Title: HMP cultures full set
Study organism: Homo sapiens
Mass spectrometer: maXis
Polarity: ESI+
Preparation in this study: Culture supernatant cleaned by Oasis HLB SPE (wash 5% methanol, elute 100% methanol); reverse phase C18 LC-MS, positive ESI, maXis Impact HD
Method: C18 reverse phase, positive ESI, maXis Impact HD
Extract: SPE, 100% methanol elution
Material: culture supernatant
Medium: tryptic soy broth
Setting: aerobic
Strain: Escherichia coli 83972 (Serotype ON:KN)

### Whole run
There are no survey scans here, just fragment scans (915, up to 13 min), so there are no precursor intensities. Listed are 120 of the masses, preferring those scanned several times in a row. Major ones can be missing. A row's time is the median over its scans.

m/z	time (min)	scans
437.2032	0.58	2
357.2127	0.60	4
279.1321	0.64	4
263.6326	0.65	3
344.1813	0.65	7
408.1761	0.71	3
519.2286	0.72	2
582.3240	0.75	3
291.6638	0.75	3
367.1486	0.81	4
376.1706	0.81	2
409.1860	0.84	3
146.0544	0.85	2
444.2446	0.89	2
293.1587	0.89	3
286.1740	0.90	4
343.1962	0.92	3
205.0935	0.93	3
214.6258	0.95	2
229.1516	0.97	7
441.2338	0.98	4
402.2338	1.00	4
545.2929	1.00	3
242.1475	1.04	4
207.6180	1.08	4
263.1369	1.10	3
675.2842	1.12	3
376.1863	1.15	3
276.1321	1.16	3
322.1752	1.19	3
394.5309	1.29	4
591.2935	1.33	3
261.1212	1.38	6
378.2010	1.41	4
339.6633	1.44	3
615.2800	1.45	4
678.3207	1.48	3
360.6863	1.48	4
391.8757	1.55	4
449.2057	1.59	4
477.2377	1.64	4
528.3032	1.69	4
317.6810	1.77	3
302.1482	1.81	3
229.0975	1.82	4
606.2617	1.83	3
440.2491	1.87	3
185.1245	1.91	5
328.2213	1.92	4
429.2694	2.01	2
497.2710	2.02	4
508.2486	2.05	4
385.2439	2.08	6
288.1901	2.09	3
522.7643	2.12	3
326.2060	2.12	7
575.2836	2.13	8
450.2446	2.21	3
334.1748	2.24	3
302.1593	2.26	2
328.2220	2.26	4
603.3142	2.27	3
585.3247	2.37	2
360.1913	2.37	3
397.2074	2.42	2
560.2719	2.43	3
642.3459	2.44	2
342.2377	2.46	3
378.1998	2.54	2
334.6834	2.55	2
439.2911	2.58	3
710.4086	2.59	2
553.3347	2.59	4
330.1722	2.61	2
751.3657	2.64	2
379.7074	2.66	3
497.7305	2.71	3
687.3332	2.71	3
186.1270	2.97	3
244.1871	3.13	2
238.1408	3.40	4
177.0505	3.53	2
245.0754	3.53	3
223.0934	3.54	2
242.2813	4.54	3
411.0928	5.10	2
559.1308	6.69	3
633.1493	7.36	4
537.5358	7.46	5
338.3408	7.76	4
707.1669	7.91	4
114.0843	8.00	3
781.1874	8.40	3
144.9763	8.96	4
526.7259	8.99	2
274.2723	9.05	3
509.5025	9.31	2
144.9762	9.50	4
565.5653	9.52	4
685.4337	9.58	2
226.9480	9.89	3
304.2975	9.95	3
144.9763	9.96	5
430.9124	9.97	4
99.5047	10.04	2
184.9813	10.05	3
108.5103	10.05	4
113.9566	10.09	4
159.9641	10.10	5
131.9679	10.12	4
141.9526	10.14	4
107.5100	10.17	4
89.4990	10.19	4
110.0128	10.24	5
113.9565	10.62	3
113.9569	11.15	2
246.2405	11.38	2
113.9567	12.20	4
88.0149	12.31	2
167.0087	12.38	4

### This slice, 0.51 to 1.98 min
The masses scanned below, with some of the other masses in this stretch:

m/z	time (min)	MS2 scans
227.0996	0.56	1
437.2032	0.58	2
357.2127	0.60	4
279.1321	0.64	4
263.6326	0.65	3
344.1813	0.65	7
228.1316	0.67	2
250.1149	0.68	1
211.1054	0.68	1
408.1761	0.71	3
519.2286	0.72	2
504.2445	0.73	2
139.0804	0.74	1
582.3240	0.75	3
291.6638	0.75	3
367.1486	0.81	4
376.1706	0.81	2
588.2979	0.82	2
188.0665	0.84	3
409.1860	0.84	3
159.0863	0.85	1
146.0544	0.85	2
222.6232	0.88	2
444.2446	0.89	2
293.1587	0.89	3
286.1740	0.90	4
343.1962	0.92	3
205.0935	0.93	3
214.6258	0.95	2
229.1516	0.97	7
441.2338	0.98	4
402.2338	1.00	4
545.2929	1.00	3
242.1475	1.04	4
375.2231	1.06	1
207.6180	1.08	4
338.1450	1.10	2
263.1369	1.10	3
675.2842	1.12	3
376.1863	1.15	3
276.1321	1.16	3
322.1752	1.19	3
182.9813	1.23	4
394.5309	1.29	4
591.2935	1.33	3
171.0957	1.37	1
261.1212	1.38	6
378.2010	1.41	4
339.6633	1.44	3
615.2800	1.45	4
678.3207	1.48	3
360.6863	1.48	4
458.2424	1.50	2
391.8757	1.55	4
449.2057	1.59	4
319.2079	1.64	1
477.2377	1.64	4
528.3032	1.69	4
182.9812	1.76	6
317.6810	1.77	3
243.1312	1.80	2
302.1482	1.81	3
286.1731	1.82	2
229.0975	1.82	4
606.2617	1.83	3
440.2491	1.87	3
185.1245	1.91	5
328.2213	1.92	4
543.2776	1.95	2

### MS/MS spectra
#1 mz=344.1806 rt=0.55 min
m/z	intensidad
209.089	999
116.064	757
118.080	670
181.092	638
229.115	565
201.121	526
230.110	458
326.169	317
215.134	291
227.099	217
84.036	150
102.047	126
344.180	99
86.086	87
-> Ion C15H26N3O6+, likely [M+H]+ of C15H25N3O6; structure open. Some main peaks are unassigned, so the spectrum may be mixed.

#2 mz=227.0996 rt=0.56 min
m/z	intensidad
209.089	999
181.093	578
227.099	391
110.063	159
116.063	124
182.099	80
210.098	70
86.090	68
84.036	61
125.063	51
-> Neutral losses: H2O to 209.089, CH2O2 to 181.093.

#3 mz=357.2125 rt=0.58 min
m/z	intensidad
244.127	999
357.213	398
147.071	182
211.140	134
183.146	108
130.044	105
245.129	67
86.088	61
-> Tentatively Ile-Pro-Gln, CCC(C)C(N)C(=O)N1CCCC1C(=O)NC(CCC(N)=O)C(=O)O or a related isomer (C16H28N4O5, [M+H]+).
Candidates for C16H28N4O5 [M+H]+, with the chance of each:
26% Ile-Pro-Gln, CCC(C)C(N)C(=O)N1CCCC1C(=O)NC(CCC(N)=O)C(=O)O
15% Leu-Pro-Gln, CC(C)CC(N)C(=O)N1CCCC1C(=O)NC(CCC(N)=O)C(=O)O
59% not listed
Fragment ions:
211.140 C6H19N4O4+
244.127 C10H18N3O4+
357.213 precursor

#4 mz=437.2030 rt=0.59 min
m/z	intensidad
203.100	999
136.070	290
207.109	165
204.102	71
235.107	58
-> Ion C20H29N4O7+, likely [M+H]+ of C20H28N4O7; structure open.

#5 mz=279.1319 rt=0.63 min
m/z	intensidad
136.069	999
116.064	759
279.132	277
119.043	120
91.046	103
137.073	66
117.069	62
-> Ion formula probably C14H19N2O4+. A better scan would help confirm this. Some main peaks are unassigned, so the spectrum may be mixed.

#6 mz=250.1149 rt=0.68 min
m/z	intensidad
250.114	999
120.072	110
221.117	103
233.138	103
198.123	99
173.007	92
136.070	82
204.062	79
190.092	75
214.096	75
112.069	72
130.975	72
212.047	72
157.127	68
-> Ion formula probably C10H17N3NaO3+. Another ion of the same compound would help confirm this.

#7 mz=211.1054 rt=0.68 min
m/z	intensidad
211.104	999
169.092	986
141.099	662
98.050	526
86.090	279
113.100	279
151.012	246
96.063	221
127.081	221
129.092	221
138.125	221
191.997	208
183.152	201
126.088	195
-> Unassigned.

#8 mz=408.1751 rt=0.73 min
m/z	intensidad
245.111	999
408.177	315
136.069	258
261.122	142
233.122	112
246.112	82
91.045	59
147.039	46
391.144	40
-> Ion formula probably C19H26N3O7+. A better scan would help confirm this. Some main peaks are unassigned, so the spectrum may be mixed.

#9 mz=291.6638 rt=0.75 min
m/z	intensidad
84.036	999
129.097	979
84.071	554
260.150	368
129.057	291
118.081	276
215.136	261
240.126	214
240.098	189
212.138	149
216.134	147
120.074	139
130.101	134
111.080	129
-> Unassigned.

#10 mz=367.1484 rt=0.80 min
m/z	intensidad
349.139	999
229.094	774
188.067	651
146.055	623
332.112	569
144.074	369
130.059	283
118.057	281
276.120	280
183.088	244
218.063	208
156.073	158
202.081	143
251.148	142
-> Tentatively 1-beta-D-Glucopyranosyl-L-tryptophan, NC(Cc1cn(C2OC(CO)C(O)C(O)C2O)c2ccccc12)C(=O)O or a related isomer (C17H22N2O7, [M+H]+).
Candidates for C17H22N2O7 [M+H]+, with the chance of each:
43% 1-beta-D-Glucopyranosyl-L-tryptophan, NC(Cc1cn(C2OC(CO)C(O)C(O)C2O)c2ccccc12)C(=O)O
4% O=C(O)C(Cc1c[nH]c2ccccc12)NCC(=O)C(O)C(O)C(O)CO
53% not listed
Fragment ions:
183.088 C9H13NO3+•
229.094 C10H15NO5+•
276.120 C15H18NO4+ loss of C2H5NO3
332.112 C17H18NO6+ loss of H2O + NH3
349.139 C17H21N2O6+ loss of H2O

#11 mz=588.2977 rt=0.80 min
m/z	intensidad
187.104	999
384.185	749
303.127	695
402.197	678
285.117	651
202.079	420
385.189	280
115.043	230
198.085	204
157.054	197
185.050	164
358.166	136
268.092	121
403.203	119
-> Ion C24H42N7O10+, likely [M+H]+ of C24H41N7O10; structure open. Class: Carboxylic acids and derivatives.
Fragment ions:
358.166 C9H24N7O8+
402.197 C16H28N5O7+

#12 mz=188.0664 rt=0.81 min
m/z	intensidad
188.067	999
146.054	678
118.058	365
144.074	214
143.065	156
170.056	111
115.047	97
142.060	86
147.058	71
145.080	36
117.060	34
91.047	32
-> Neutral losses: H2O to 170.056, C2H2O to 146.054, CH2O2 to 142.060.

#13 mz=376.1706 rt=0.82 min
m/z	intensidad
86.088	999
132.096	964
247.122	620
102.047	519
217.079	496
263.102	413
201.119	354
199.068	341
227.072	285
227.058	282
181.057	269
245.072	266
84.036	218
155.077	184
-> Ion C15H26N3O8+, likely [M+H]+ of C15H25N3O8; structure open.

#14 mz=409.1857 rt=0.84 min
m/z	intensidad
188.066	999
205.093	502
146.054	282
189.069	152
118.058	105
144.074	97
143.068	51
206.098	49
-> The ion is C22H25N4O4+. A better scan would help confirm this.
Fragment ions:
188.066 C6H10N3O4+
205.093 C6H13N4O4+

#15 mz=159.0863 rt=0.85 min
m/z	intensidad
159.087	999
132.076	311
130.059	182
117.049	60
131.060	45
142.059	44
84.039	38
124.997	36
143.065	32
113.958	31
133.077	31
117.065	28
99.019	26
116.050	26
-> Neutral losses: NH3 to 142.059, HCN to 132.076.

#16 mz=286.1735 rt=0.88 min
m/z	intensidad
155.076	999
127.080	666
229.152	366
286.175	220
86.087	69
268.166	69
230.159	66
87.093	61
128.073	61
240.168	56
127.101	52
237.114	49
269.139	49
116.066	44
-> Ion C13H24N3O4+, likely [M+H]+ of C13H23N3O4; structure open. Some main peaks are unassigned, so the spectrum may be mixed.

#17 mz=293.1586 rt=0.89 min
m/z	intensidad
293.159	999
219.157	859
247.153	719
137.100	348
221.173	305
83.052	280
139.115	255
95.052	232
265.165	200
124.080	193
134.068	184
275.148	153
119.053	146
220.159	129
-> Ion formula probably C14H21N4O3+. A better scan would help confirm this.

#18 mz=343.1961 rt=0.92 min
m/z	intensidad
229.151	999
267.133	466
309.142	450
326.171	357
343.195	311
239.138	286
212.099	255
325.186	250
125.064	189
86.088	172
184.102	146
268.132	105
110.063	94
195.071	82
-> Ion formula probably C15H27N4O5+. A better scan would help confirm this.

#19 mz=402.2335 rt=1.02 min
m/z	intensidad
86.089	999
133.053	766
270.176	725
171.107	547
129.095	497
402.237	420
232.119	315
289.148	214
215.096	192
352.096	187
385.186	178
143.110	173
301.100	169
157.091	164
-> Ion formula probably C17H32N5O6+. A better scan would help confirm this. Some main peaks are unassigned, so the spectrum may be mixed.

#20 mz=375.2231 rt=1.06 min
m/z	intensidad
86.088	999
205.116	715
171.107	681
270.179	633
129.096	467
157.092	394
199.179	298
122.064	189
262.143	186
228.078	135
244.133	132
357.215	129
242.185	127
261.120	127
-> The ion is C16H31N4O6+. A better scan would help confirm this.

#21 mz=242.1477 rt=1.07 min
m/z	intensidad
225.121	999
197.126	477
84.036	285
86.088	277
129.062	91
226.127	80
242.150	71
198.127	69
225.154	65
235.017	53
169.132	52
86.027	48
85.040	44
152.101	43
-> Ion C11H20N3O3+, likely [M+H]+ of C11H19N3O3; structure open. Some main peaks are unassigned, so the spectrum may be mixed.

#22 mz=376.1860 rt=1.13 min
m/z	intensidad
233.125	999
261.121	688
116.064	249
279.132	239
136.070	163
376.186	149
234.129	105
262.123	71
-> Tentatively Pro-Tyr-Pro, O=C(NC(Cc1ccc(O)cc1)C(=O)N1CCCC1C(=O)O)C1CCCN1 or a related isomer (C19H25N3O5, [M+H]+). A better scan would help confirm this.
Fragment ions:
279.132 C14H19N2O4+ loss of C5H7NO
376.186 precursor

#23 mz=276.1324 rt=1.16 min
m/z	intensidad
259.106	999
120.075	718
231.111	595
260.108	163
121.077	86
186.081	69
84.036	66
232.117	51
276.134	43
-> Ion C14H18N3O3+, likely [M+H]+ of C14H17N3O3; structure open. A better scan would help confirm this.
Fragment ions:
231.111 C13H15N2O2+ loss of CH3NO
259.106 C14H15N2O3+ loss of NH3
276.134 precursor

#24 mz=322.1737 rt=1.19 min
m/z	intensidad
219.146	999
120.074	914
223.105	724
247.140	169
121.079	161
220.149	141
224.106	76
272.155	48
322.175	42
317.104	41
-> Ion formula probably C16H24N3O4+. A better scan would help confirm this. Some main peaks are unassigned, so the spectrum may be mixed.

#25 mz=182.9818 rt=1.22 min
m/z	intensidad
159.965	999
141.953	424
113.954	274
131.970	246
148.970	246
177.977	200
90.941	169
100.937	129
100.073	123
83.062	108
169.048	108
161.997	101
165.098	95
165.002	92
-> Reads as inorganic or metal-containing ion.

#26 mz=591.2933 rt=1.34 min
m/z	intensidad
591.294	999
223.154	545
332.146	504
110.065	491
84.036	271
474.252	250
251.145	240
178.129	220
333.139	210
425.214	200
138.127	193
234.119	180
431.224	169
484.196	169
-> Not annotated.

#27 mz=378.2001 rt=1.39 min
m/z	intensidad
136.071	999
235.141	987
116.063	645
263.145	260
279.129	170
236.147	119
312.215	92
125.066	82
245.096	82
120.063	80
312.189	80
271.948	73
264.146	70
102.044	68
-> Tentatively Tyr-Val-Pro, CC(C)C(NC(=O)C(N)Cc1ccc(O)cc1)C(=O)N1CCCC1C(=O)O or a related isomer (C19H27N3O5, [M+H]+). Class: Carboxylic acids and derivatives. A better scan would help confirm this.
Fragment ions:
136.071 C3H10N3O3+
245.096 C18H13O+
312.189 C15H26N3O4+ loss of C4H2O

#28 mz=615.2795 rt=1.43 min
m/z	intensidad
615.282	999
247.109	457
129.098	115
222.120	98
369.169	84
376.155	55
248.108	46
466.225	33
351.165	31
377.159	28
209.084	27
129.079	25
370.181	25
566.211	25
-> Ion C26H43N6O9S+, likely [M+H]+ of C26H42N6O9S; structure open. Class: Polypeptides. A better scan would help confirm this.
Fragment ions:
222.120 C6H16N5O4+
615.282 precursor

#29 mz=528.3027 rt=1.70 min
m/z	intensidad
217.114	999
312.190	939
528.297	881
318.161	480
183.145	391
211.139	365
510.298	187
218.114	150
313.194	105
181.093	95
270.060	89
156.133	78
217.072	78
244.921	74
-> Ion formula probably C24H42N5O8+. A better scan would help confirm this.
Fragment ions:
181.093 C4H13N4O4+
211.139 C6H19N4O4+
217.072 C10H9N4O2+
312.190 C15H26N3O4+
318.161 C8H24N5O8+
528.297 precursor

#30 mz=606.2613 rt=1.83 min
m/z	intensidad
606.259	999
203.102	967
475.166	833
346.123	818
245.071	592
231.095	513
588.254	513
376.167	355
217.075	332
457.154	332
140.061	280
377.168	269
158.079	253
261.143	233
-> Ion C24H40N5O13+, likely [M+H]+ of C24H39N5O13; structure open. A better scan would help confirm this.
Fragment ions:
140.061 C11H8+•
203.102 C8H15N2O4+
217.075 C15H9N2+
231.095 C7H13N5O4+•
346.123 C13H20N3O8+
457.154 C18H25N4O10+
606.259 precursor

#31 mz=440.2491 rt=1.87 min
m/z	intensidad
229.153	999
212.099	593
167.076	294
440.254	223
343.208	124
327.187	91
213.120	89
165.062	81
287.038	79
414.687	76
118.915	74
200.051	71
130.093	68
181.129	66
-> Ion C20H34N5O6+, likely [M+H]+ of C20H33N5O6; structure open. A better scan would help confirm this.
Fragment ions:
181.129 C5H17N4O3+

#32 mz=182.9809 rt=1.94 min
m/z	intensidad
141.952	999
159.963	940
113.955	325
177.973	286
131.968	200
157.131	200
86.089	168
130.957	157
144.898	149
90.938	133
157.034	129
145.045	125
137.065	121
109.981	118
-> Reads as inorganic or metal-containing ion. A better scan would help confirm this.

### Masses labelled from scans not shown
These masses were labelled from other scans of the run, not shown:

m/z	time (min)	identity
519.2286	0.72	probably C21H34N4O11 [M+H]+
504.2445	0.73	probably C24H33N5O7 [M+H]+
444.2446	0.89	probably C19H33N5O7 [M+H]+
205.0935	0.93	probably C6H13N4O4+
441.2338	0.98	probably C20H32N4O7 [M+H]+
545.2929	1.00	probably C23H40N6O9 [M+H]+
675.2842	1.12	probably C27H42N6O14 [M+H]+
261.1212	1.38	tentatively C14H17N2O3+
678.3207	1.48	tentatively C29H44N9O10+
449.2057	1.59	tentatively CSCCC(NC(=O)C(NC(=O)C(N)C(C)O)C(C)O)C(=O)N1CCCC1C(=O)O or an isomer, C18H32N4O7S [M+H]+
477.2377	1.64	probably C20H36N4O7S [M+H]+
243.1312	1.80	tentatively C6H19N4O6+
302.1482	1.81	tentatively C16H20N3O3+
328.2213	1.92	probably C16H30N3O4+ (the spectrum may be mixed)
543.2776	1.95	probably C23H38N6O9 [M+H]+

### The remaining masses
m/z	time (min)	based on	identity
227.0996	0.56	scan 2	not assigned
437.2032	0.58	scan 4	probably C20H28N4O7 [M+H]+
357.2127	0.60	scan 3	tentatively Ile-Pro-Gln or an isomer, C16H28N4O5 [M+H]+
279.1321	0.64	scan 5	tentatively C14H19N2O4+ (the spectrum may be mixed)
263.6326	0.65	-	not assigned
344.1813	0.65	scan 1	probably C15H25N3O6 [M+H]+ (the spectrum may be mixed)
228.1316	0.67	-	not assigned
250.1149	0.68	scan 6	tentatively C10H17N3NaO3+
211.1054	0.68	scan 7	not assigned
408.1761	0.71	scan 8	tentatively C19H26N3O7+ (the spectrum may be mixed)
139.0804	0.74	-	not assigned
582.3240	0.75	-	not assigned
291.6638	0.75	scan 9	not assigned
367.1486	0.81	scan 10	tentatively 1-beta-D-Glucopyranosyl-L-tryptophan or an isomer, C17H22N2O7 [M+H]+
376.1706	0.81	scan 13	probably C15H25N3O8 [M+H]+
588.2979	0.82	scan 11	probably C24H41N7O10 [M+H]+
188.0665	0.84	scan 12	not assigned
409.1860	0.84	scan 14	probably C22H25N4O4+
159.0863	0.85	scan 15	not assigned
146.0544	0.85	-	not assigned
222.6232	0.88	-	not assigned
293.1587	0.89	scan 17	tentatively C14H21N4O3+
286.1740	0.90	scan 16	probably C13H23N3O4 [M+H]+ (the spectrum may be mixed)
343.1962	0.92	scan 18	tentatively C15H27N4O5+
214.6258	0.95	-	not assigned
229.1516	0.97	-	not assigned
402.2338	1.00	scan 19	tentatively C17H32N5O6+ (the spectrum may be mixed)
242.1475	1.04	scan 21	probably C11H19N3O3 [M+H]+ (the spectrum may be mixed)
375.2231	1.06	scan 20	probably C16H31N4O6+
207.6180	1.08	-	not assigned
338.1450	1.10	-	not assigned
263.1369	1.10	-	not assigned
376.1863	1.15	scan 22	tentatively Pro-Tyr-Pro or an isomer, C19H25N3O5 [M+H]+
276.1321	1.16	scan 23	probably C14H17N3O3 [M+H]+
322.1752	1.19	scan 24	tentatively C16H24N3O4+ (the spectrum may be mixed)
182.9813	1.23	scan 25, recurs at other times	probably an inorganic or metal-containing ion (perhaps background, or a peak's tail)
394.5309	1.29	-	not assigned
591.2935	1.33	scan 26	not assigned
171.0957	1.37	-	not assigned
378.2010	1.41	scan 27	tentatively Tyr-Val-Pro or an isomer, C19H27N3O5 [M+H]+
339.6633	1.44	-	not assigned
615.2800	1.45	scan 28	probably C26H42N6O9S [M+H]+
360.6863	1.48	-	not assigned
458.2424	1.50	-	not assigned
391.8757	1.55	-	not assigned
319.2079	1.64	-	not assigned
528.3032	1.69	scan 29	tentatively C24H42N5O8+
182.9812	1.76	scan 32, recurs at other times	probably an inorganic or metal-containing ion (perhaps background, or a peak's tail)
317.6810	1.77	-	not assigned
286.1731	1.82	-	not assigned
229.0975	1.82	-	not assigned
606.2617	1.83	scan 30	probably C24H39N5O13 [M+H]+
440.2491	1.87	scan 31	probably C20H33N5O6 [M+H]+
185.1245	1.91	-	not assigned